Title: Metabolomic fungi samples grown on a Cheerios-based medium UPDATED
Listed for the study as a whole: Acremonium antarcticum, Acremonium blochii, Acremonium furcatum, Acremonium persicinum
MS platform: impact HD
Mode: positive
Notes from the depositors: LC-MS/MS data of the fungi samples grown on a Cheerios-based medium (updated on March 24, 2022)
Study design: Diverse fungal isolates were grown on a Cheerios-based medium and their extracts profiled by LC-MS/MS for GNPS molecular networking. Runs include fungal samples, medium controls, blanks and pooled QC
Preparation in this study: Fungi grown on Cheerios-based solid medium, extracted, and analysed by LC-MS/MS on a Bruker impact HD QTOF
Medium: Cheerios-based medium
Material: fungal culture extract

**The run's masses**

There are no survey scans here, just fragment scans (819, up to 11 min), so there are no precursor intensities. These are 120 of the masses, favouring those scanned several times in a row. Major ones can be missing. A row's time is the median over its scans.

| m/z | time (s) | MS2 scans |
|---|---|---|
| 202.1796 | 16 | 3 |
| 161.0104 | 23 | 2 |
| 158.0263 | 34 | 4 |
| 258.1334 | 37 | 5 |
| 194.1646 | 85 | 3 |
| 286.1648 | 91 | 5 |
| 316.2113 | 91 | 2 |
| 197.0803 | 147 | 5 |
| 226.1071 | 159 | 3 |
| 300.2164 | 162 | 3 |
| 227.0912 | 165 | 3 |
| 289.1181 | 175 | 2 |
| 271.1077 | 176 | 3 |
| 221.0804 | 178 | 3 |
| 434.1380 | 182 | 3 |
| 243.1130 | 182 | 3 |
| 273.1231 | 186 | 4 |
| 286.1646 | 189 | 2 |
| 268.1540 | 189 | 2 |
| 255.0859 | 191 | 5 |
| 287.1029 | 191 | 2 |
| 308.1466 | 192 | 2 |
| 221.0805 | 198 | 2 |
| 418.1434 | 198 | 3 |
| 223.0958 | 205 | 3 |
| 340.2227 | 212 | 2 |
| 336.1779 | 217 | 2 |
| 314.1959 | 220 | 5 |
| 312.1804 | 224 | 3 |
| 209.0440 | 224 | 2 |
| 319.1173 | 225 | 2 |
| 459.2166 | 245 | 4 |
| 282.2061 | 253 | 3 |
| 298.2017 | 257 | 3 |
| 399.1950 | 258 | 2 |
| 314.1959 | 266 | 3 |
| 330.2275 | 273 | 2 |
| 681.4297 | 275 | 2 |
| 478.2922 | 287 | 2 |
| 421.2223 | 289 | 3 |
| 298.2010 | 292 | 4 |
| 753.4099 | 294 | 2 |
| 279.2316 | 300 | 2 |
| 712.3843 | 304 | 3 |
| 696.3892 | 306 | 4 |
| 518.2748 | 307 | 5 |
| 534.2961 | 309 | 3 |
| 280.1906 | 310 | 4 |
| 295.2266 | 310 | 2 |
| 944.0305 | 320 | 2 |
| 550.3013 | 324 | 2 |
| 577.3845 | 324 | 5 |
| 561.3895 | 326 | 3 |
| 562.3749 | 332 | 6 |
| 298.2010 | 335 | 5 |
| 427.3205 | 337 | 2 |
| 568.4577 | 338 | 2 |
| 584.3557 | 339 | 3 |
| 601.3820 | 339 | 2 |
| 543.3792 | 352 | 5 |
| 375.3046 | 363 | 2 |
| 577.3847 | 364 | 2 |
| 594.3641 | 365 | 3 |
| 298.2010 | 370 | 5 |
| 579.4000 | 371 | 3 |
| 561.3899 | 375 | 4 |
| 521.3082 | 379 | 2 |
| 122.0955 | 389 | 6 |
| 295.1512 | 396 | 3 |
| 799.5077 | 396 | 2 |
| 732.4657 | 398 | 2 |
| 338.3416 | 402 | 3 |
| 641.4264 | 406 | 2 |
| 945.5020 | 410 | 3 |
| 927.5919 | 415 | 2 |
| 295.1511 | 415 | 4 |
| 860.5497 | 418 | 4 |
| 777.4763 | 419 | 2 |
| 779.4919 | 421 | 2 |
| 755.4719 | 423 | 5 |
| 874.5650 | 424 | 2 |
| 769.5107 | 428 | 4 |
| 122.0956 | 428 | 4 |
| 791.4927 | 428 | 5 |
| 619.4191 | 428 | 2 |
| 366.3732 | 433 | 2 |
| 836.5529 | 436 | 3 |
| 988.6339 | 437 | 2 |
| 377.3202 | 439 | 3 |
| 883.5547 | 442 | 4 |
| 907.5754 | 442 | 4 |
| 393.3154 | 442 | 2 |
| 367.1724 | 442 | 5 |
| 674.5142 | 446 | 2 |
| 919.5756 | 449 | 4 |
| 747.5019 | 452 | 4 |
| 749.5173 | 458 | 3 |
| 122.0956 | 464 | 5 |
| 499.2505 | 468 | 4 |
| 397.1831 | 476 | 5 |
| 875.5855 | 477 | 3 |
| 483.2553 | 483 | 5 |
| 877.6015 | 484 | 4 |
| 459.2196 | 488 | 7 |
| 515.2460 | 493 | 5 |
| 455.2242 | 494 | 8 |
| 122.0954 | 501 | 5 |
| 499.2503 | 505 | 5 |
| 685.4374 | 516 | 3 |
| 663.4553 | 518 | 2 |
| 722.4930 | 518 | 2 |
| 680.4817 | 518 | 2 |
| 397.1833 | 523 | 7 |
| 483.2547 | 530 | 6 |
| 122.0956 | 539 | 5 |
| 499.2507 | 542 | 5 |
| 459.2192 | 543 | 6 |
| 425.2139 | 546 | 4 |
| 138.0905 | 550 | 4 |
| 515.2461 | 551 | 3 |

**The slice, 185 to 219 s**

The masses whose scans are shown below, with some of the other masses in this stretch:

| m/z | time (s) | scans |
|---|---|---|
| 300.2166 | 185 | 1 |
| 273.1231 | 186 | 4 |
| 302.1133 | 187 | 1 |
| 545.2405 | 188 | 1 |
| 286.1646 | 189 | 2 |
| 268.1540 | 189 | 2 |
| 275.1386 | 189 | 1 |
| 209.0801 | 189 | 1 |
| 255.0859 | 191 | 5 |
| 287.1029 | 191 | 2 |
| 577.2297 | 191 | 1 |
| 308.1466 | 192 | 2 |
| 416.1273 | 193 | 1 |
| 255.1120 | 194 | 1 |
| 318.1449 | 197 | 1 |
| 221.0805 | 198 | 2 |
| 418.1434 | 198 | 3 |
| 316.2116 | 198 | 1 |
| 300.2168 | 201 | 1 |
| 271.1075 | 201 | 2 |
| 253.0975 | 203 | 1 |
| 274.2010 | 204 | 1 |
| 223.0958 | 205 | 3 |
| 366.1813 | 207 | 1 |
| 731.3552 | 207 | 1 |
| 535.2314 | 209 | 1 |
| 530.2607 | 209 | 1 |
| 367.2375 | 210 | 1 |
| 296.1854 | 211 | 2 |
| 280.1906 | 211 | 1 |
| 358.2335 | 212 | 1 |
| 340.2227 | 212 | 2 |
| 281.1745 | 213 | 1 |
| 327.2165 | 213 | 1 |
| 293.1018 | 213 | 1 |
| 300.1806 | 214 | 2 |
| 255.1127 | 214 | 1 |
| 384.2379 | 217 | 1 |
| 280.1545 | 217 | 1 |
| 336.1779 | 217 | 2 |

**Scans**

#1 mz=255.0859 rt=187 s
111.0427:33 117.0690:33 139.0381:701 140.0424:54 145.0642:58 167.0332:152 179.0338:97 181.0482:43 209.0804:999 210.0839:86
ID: The ion is C12H15O6+.
Assigned peaks:
  139.0381 C7H7O3+ (C5H8O3 lost)
  145.0642 C10H9O+ (C2H6O5 lost)
  167.0332 C8H7O4+ (C4H8O2 lost)
  179.0338 C9H7O4+ (C3H8O2 lost)
  181.0482 C9H9O4+ (C3H6O2 lost)
  209.0804 C11H13O4+ (CH2O2 lost)

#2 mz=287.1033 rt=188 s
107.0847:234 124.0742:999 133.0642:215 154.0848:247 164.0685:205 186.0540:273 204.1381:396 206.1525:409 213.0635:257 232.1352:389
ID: Best ion formula, uncertain: C15H15N2O4+. This spectrum alone may not be enough to confirm it.

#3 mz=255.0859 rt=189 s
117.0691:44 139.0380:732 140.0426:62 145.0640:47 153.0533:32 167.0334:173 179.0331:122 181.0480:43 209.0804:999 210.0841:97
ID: The ion is C12H15O6+.
Assigned peaks:
  117.0691 C9H9+ (C3H6O6 lost)
  139.0380 C7H7O3+ (C5H8O3 lost)
  145.0640 C10H9O+ (C2H6O5 lost)
  167.0334 C8H7O4+ (C4H8O2 lost)
  179.0331 C9H7O4+ (C3H8O2 lost)
  181.0480 C9H9O4+ (C3H6O2 lost)
  209.0804 C11H13O4+ (CH2O2 lost)

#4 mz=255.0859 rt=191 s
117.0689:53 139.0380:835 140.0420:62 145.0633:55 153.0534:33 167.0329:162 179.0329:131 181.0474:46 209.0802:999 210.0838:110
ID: The ion is C12H15O6+.
Assigned peaks:
  117.0689 C9H9+ (C3H6O6 lost)
  139.0380 C7H7O3+ (C5H8O3 lost)
  145.0633 C10H9O+ (C2H6O5 lost)
  167.0329 C8H7O4+ (C4H8O2 lost)
  179.0329 C9H7O4+ (C3H8O2 lost)
  209.0802 C11H13O4+ (CH2O2 lost)

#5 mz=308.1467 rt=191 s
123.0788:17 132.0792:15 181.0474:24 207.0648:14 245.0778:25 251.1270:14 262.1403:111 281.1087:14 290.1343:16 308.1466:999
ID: Best ion formula, uncertain: C14H23NNaO5+.
Assigned peaks:
  132.0792 C9H10N+
  207.0648 C11H11O4+
  251.1270 C14H19O4+
  262.1403 C13H21NNaO3+ (CH2O2 lost)
  290.1343 C14H21NNaO4+ (H2O lost)
  308.1466 C14H23NNaO5+ precursor

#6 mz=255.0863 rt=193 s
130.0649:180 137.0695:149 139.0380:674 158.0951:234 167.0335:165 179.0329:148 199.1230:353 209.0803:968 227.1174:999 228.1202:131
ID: The ion is C12H15O6+.

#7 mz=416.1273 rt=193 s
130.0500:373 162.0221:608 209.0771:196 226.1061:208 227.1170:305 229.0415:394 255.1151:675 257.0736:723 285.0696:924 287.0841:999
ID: Mass differences fit C5H7NO3 to 287.0841. By mass alone: 130.0500 C5H8NO3+.

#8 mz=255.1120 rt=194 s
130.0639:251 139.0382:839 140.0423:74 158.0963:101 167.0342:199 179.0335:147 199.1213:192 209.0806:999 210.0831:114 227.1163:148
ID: Best ion formula, uncertain: C15H15N2O2+. This ion alone may not settle the call. Much of the strong signal is not assigned to this ion.

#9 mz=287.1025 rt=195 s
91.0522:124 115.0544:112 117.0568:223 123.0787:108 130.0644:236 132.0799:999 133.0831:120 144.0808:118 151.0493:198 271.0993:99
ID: Best ion formula, uncertain: C15H15N2O4+.
Assigned peaks:
  115.0544 C9H7+ (C6H8N2O4 lost)
  117.0568 C8H7N+•
  130.0644 C9H8N+ (C6H7NO4 lost)
  132.0799 C9H10N+ (C6H5NO4 lost)
  144.0808 C10H10N+ (C5H5NO4 lost)
  151.0493 C7H7N2O2+ (C8H8O2 lost)

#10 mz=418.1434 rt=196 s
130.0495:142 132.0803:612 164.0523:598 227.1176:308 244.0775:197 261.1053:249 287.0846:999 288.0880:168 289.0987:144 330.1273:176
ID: Ion C20H24N3O5S+, likely [M+H]+ of C20H23N3O5S; structure open. Likely class: Carboxylic acids and derivatives. A better scan would help confirm this.
Assigned peaks:
  130.0495 C5H8NO3+
  132.0803 C9H10N+
  164.0523 C9H10NS+
  227.1176 C14H15N2O+ (C6H9NO4S lost)
  244.0775 C14H14NOS+ (C6H10N2O4 lost)
  261.1053 C14H17N2OS+ (C6H7NO4 lost)
  287.0846 C15H15N2O2S+ (C5H9NO3 lost)
  289.0987 C15H17N2O2S+ (C5H7NO3 lost)
  330.1273 C19H22O3S+•

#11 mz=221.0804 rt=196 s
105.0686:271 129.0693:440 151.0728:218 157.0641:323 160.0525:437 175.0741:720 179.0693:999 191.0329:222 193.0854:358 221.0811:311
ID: The ion is C12H13O4+.
Assigned peaks:
  105.0686 C8H9+ (C4H4O4 lost)
  129.0693 C10H9+ (C2H4O4 lost)
  157.0641 C11H9O+ (CH2O2 + H2O lost)
  175.0741 C11H11O2+ (CH2O2 lost)
  179.0693 C10H11O3+ (C2H2O lost)
  191.0329 C10H7O4+ (C2H6 lost)
  193.0854 C11H13O3+ (CO lost)
  221.0811 C12H13O4+ precursor

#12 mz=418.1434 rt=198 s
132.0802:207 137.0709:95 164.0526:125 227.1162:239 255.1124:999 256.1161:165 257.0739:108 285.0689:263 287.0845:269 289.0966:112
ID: Ion C20H24N3O5S+, likely [M+H]+ of C20H23N3O5S; structure open.
Assigned peaks:
  132.0802 C9H10N+
  137.0709 C7H9N2O+
  164.0526 C9H10NS+
  227.1162 C14H15N2O+ (C6H9NO4S lost)
  257.0739 C14H13N2OS+ (C6H11NO4 lost)
  285.0689 C15H13N2O2S+ (C5H11NO3 lost)
  287.0845 C15H15N2O2S+ (C5H9NO3 lost)
  289.0966 C18H13N2O2+

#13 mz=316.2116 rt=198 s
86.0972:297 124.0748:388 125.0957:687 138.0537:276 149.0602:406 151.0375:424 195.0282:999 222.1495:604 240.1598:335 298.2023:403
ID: Best ion formula, uncertain: C16H30NO5+.

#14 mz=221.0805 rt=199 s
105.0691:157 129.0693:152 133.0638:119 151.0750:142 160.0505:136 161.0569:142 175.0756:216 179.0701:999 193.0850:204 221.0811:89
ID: Level 3: related to the [M+H-H2O]+ ion of 7,8-dihydroxy-3,5,7-trimethyl-8H-isochromen-6-one, CC1=CC2=C(C)C(=O)C(C)(O)C(O)C2=CO1, with +O (+15.9949 Da). That gives C12H13O4+. The link is tentative.
Assigned peaks:
  105.0691 C8H9+ (C4H4O4 lost)
  129.0693 C10H9+ (C2H4O4 lost)
  133.0638 C9H9O+ (C3H4O3 lost)
  151.0750 C9H11O2+ (C3H2O2 lost)
  160.0505 C10H8O2+•
  179.0701 C10H11O3+ (C2H2O lost)
  193.0850 C11H13O3+ (CO lost)
  221.0811 C12H13O4+ precursor

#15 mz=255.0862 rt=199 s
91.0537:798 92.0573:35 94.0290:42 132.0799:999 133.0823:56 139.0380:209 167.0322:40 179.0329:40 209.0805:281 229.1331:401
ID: The ion is C12H15O6+. A better scan would help confirm this. Much of the strong signal is not assigned to this ion.

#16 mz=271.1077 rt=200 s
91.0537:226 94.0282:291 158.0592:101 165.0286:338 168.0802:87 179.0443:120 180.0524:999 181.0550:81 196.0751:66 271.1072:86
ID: Ion C15H15N2O3+, likely [M+H]+ of C15H14N2O3; structure open.
Ranked candidates for C15H14N2O3 [M+H]+:
  CN1C(=O)c2cccn2C(=O)C1(O)Cc1ccccc1 (in silico), p=0.12
  not listed, p=0.88
Assigned peaks:
  91.0537 C7H7+ (C8H8N2O3 lost)
  94.0282 C5H4NO+ (C10H11NO2 lost)
  158.0592 C10H8NO+ (C5H7NO2 lost)
  165.0286 C7H5N2O3+ (C8H10 lost)
  168.0802 C12H10N+ (C3H5NO3 lost)
  179.0443 C8H7N2O3+ (C7H8 lost)
  180.0524 C8H8N2O3+•
  196.0751 C13H10NO+ (C2H5NO2 lost)
  271.1072 C15H15N2O3+ precursor

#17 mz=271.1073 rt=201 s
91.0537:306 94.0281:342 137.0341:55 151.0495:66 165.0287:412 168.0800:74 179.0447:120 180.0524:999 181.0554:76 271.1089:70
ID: Ion C15H15N2O3+, likely [M+H]+ of C15H14N2O3; structure open.
Ranked candidates for C15H14N2O3 [M+H]+:
  CN1C(=O)c2cccn2C(=O)C1(O)Cc1ccccc1 (in silico), p=0.12
  not listed, p=0.88
Assigned peaks:
  91.0537 C7H7+ (C8H8N2O3 lost)
  94.0281 C5H4NO+ (C10H11NO2 lost)
  137.0341 C6H5N2O2+ (C9H10O lost)
  151.0495 C7H7N2O2+ (C8H8O lost)
  165.0287 C7H5N2O3+ (C8H10 lost)
  168.0800 C12H10N+ (C3H5NO3 lost)
  179.0447 C8H7N2O3+ (C7H8 lost)
  180.0524 C8H8N2O3+•
  271.1089 C15H15N2O3+ precursor

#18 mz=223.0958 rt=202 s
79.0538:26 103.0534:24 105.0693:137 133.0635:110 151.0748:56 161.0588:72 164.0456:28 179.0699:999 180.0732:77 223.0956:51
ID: Ion C12H15O4+, likely [M+H]+ of C12H14O4; structure open.
Assigned peaks:
  105.0693 C8H9+ (C4H6O4 lost)
  133.0635 C9H9O+ (C3H6O3 lost)
  151.0748 C9H11O2+ (C3H4O2 lost)
  161.0588 C10H9O2+ (C2H6O2 lost)
  179.0699 C10H11O3+ (C2H4O lost)
  223.0956 C12H15O4+ precursor

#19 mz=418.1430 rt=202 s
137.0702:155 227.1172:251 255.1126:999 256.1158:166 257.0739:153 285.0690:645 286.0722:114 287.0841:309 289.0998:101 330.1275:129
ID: Ion C20H24N3O5S+, likely [M+H]+ of C20H23N3O5S; structure open. Likely class: Carboxylic acids and derivatives.
Assigned peaks:
  137.0702 C7H9N2O+
  227.1172 C14H15N2O+ (C6H9NO4S lost)
  257.0739 C14H13N2OS+ (C6H11NO4 lost)
  285.0690 C15H13N2O2S+ (C5H11NO3 lost)
  287.0841 C15H15N2O2S+ (C5H9NO3 lost)
  289.0998 C15H17N2O2S+ (C5H7NO3 lost)
  330.1275 C19H22O3S+•

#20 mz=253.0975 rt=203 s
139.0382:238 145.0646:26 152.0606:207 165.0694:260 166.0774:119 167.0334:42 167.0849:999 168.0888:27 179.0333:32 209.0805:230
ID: Best ion formula, uncertain: C15H13N2O2+.
Assigned peaks:
  152.0606 C12H8+•
  165.0694 C13H9+ (C2H4N2O2 lost)
  166.0774 C13H10+•
  167.0849 C13H11+ (C2H2N2O2 lost)

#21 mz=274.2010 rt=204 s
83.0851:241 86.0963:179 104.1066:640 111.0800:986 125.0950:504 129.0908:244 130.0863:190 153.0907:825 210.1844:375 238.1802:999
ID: Ion C14H28NO4+, likely [M+H]+ of C14H27NO4; structure open.
Assigned peaks:
  83.0851 C6H11+ (C8H17NO4 lost)
  86.0963 C5H12N+ (C9H16O4 lost)
  104.1066 C5H14NO+ (C9H14O3 lost)
  111.0800 C7H11O+ (C7H17NO3 lost)
  125.0950 C8H13O+ (C6H15NO3 lost)
  129.0908 C7H13O2+ (C7H15NO2 lost)
  130.0863 C6H12NO2+ (C8H16O2 lost)
  210.1844 C13H24NO+ (CH2O2 + H2O lost)

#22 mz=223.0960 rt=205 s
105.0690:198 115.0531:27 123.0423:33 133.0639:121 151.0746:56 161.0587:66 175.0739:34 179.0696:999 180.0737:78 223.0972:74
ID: Ion C12H15O4+, likely [M+H]+ of C12H14O4; structure open.
Assigned peaks:
  105.0690 C8H9+ (C4H6O4 lost)
  133.0639 C9H9O+ (C3H6O3 lost)
  151.0746 C9H11O2+ (C3H4O2 lost)
  161.0587 C10H9O2+ (C2H6O2 lost)
  179.0696 C10H11O3+ (C2H4O lost)
  223.0972 C12H15O4+ precursor

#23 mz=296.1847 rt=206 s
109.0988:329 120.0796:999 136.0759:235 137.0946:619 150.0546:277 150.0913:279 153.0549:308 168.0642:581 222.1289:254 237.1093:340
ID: Best ion formula, uncertain: C16H26NO4+.
Assigned peaks:
  120.0796 C8H10N+ (C8H16O4 lost)
  136.0759 C8H10NO+ (C8H16O3 lost)
  137.0946 C9H13O+ (C7H13NO3 lost)
  150.0546 C8H8NO2+ (C8H18O2 lost)
  150.0913 C9H12NO+ (C7H14O3 lost)
  168.0642 C8H10NO3+ (C8H16O lost)

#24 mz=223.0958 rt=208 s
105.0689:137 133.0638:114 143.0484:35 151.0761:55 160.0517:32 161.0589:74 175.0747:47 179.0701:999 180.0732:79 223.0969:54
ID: Ion C12H15O4+, likely [M+H]+ of C12H14O4; structure open.
Assigned peaks:
  105.0689 C8H9+ (C4H6O4 lost)
  133.0638 C9H9O+ (C3H6O3 lost)
  161.0589 C10H9O2+ (C2H6O2 lost)
  175.0747 C11H11O2+ (CH4O2 lost)
  179.0701 C10H11O3+ (C2H4O lost)
  223.0969 C12H15O4+ precursor

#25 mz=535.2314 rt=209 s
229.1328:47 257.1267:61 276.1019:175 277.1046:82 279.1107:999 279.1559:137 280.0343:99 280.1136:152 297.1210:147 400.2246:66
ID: Best ion formula, uncertain: C30H32N4NaO4+. This ion alone may not settle the call.
Assigned peaks:
  229.1328 C14H17N2O+
  257.1267 C15H17N2O2+
  276.1019 C18H14NO2+
  279.1107 C17H15N2O2+
  297.1210 C17H17N2O3+

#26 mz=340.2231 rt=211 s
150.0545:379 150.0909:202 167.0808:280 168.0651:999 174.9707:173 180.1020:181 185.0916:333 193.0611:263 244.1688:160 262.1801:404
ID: By mass alone: 168.0651 C8H10NO3+, 167.0808 C8H11N2O2+, 150.0909 C9H12NO+.

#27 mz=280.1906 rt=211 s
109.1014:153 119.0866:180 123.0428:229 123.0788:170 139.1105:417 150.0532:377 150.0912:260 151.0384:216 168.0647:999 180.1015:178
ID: Ion C16H26NO3+, likely [M+H]+ of C16H25NO3; structure open.
Ranked candidates for C16H25NO3 [M+H]+:
  CCCCCCCCN1C(=O)C2C3CCC(O3)C2C1=O, p=0.33
  not listed, p=0.67
Assigned peaks:
  109.1014 C8H13+ (C8H13NO3 lost)
  139.1105 C9H15O+ (C7H11NO2 lost)
  150.0912 C9H12NO+ (C7H14O2 lost)
  151.0384 C8H7O3+ (C8H19N lost)
  168.0647 C8H10NO3+ (C8H16 lost)
  180.1015 C10H14NO2+ (C6H12O lost)

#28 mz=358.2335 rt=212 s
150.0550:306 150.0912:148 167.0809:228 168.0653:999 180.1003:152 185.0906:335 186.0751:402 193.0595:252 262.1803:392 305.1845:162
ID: Best ion formula, uncertain: C17H32N3O5+.
Assigned peaks:
  150.0550 C8H8NO2+
  150.0912 C9H12NO+
  167.0809 C8H11N2O2+ (C9H21NO3 lost)
  168.0653 C8H10NO3+ (C9H22N2O2 lost)
  180.1003 C10H14NO2+ (C7H18N2O3 lost)
  185.0906 C8H13N2O3+ (C9H19NO2 lost)
  186.0751 C8H12NO4+ (C9H20N2O lost)
  193.0595 C9H9N2O3+
  305.1845 C17H25N2O3+ (2 H2O + NH3 lost)

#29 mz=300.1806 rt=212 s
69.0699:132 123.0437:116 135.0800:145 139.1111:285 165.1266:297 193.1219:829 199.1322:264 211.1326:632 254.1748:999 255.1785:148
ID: The ion is C15H26NO5+.
Assigned peaks:
  69.0699 C5H9+
  135.0800 C9H11O+ (C6H15NO4 lost)
  139.1111 C9H15O+ (C6H11NO4 lost)
  165.1266 C11H17O+ (C4H9NO4 lost)
  193.1219 C12H17O2+ (C3H9NO3 lost)
  199.1322 C11H19O3+ (C4H7NO2 lost)
  211.1326 C12H19O3+ (C3H7NO2 lost)
  254.1748 C14H24NO3+ (CH2O2 lost)

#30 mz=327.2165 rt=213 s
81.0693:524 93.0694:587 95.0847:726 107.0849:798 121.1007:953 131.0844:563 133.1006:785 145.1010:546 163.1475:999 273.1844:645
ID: Ion C18H31O5+, likely [M+H]+ of C18H30O5; structure open.
Ranked candidates for C18H30O5 [M+H]+:
  CC1C(O)C=C2CCCCC2C1CCC(O)CC(O)CC(=O)O, p=0.12
  3,5-dihydroxy-12-(6-methyloxan-2-yl)dodeca-6,9-dienoic acid, CC1CCCC(CCC=CCC=CC(O)CC(O)CC(=O)O)O1, p=0.05
  not listed, p=0.83
Assigned peaks:
  81.0693 C6H9+
  93.0694 C7H9+
  95.0847 C7H11+
  107.0849 C8H11+
  121.1007 C9H13+
  131.0844 C10H11+
  133.1006 C10H13+ (C8H18O5 lost)
  145.1010 C11H13+
  163.1475 C12H19+ (C6H12O5 lost)
  273.1844 C18H25O2+ (3 H2O lost)

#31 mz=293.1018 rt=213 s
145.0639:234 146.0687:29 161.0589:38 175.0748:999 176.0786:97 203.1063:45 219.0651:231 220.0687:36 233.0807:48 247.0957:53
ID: Ion C15H17O6+, likely [M+H]+ of C15H16O6; structure open.
Ranked candidates for C15H16O6 [M+H]+:
  COc1c(C)c2c(c(O)c1CC=C(C)C(=O)O)C(=O)OC2, p=0.16
  COc1c(C)c2c(c3c1CC(C(C)C(=O)O)O3)C(=O)OC2 (in silico), p=0.12
  not listed, p=0.72
Assigned peaks:
  145.0639 C10H9O+ (C5H8O5 lost)
  175.0748 C11H11O2+ (C4H6O4 lost)
  203.1063 C13H15O2+ (C2H2O4 lost)
  219.0651 C12H11O4+ (C3H6O2 lost)
  233.0807 C13H13O4+ (C2H4O2 lost)
  247.0957 C14H15O4+ (CH2O2 lost)

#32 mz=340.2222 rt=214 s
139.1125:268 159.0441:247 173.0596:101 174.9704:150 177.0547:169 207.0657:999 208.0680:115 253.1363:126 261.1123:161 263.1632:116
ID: No confident match or formula.

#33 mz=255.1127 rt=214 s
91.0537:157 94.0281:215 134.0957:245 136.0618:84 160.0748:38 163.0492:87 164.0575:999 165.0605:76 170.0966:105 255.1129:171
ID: Ion C15H15N2O2+, likely [M+H]+ of C15H14N2O2; structure open.
Ranked candidates for C15H14N2O2 [M+H]+:
  CN1C(=O)c2cccn2C(=O)C1Cc1ccccc1 (in silico), p=0.19
  not listed, p=0.81
Assigned peaks:
  91.0537 C7H7+ (C8H8N2O2 lost)
  94.0281 C5H4NO+ (C10H11NO lost)
  134.0957 C9H12N+ (C6H3NO2 lost)
  163.0492 C8H7N2O2+ (C7H8 lost)
  164.0575 C8H8N2O2+•
  170.0966 C12H12N+ (C3H3NO2 lost)
  255.1129 C15H15N2O2+ precursor

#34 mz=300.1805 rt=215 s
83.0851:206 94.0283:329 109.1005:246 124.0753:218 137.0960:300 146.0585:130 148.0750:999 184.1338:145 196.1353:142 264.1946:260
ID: Best ion formula, uncertain: C15H26NO5+.
Assigned peaks:
  83.0851 C6H11+
  109.1005 C8H13+ (C7H13NO5 lost)
  137.0960 C9H13O+ (C6H13NO4 lost)

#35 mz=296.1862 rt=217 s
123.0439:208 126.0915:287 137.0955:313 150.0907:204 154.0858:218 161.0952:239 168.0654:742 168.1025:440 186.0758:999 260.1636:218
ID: Best ion formula, uncertain: C16H26NO4+.
Assigned peaks:
  137.0955 C9H13O+ (C7H13NO3 lost)
  150.0907 C9H12NO+ (C7H14O3 lost)
  154.0858 C8H12NO2+ (C8H14O2 lost)
  161.0952 C11H13O+ (C5H13NO3 lost)
  168.0654 C8H10NO3+ (C8H16O lost)
  186.0758 C8H12NO4+ (C8H14 lost)
  260.1636 C16H22NO2+ (2 H2O lost)

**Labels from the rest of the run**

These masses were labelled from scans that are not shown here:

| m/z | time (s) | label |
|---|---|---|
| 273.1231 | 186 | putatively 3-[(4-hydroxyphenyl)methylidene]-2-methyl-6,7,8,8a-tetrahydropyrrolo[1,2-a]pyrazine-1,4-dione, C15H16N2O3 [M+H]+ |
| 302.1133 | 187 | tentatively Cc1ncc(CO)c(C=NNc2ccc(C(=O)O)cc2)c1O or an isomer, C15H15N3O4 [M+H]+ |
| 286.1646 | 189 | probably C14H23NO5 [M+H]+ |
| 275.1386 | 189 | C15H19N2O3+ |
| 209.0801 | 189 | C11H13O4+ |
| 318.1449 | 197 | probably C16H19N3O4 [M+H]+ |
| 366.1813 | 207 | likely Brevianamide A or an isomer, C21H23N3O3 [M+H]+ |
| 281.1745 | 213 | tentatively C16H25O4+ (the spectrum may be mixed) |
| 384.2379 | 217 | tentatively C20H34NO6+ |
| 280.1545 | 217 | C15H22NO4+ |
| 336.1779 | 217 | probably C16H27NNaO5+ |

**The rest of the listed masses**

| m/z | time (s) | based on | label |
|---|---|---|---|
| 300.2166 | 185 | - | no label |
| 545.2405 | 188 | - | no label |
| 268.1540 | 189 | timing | probably [M+H-H2O]+ of the molecule that gives 286.1646 (C14H23NO5) |
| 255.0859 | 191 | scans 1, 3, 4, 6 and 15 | C12H15O6+ |
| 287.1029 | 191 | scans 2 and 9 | tentatively C15H15N2O4+ |
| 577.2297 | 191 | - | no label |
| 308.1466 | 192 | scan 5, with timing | probably [M+Na]+ of the molecule that gives 286.1646 (C14H23NO5) |
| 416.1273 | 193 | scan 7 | no label |
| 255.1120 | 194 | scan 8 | tentatively C15H15N2O2+ (the spectrum may be mixed) |
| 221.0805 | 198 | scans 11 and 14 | C12H13O4+ |
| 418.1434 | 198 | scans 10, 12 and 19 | probably C20H23N3O5S [M+H]+ |
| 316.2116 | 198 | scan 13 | tentatively C16H30NO5+ |
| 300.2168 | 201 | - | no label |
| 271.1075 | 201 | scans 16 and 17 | probably C15H14N2O3 [M+H]+ |
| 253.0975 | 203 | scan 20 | tentatively C15H13N2O2+ |
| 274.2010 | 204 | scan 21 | probably C14H27NO4 [M+H]+ |
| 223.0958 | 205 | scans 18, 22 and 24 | probably C12H14O4 [M+H]+ |
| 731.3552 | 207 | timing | probably [2M+H]+ of the molecule that gives 366.1813 (likely Brevianamide A or an isomer) |
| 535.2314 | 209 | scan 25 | tentatively C30H32N4NaO4+ |
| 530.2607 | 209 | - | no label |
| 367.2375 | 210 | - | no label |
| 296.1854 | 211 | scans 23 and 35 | tentatively C16H26NO4+ |
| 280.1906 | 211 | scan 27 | probably C16H25NO3 [M+H]+ |
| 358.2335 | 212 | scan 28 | tentatively C17H32N3O5+ |
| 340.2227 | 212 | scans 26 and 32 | no label |
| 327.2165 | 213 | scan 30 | probably C18H30O5 [M+H]+ |
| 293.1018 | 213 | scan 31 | probably C15H16O6 [M+H]+ |
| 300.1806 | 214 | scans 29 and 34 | C15H26NO5+ |
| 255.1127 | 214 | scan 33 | probably C15H14N2O2 [M+H]+ |

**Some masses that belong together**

- At 189 s, 3 masses probably come from one molecule, C14H23NO5: 286.1646 [M+H]+, 308.1466 [M+Na]+ and 268.1540 [M+H-H2O]+.
- At 207 s, 2 masses probably come from one molecule, likely Brevianamide A or an isomer (C21H23N3O3): 366.1813 [M+H]+ and 731.3552 [2M+H]+.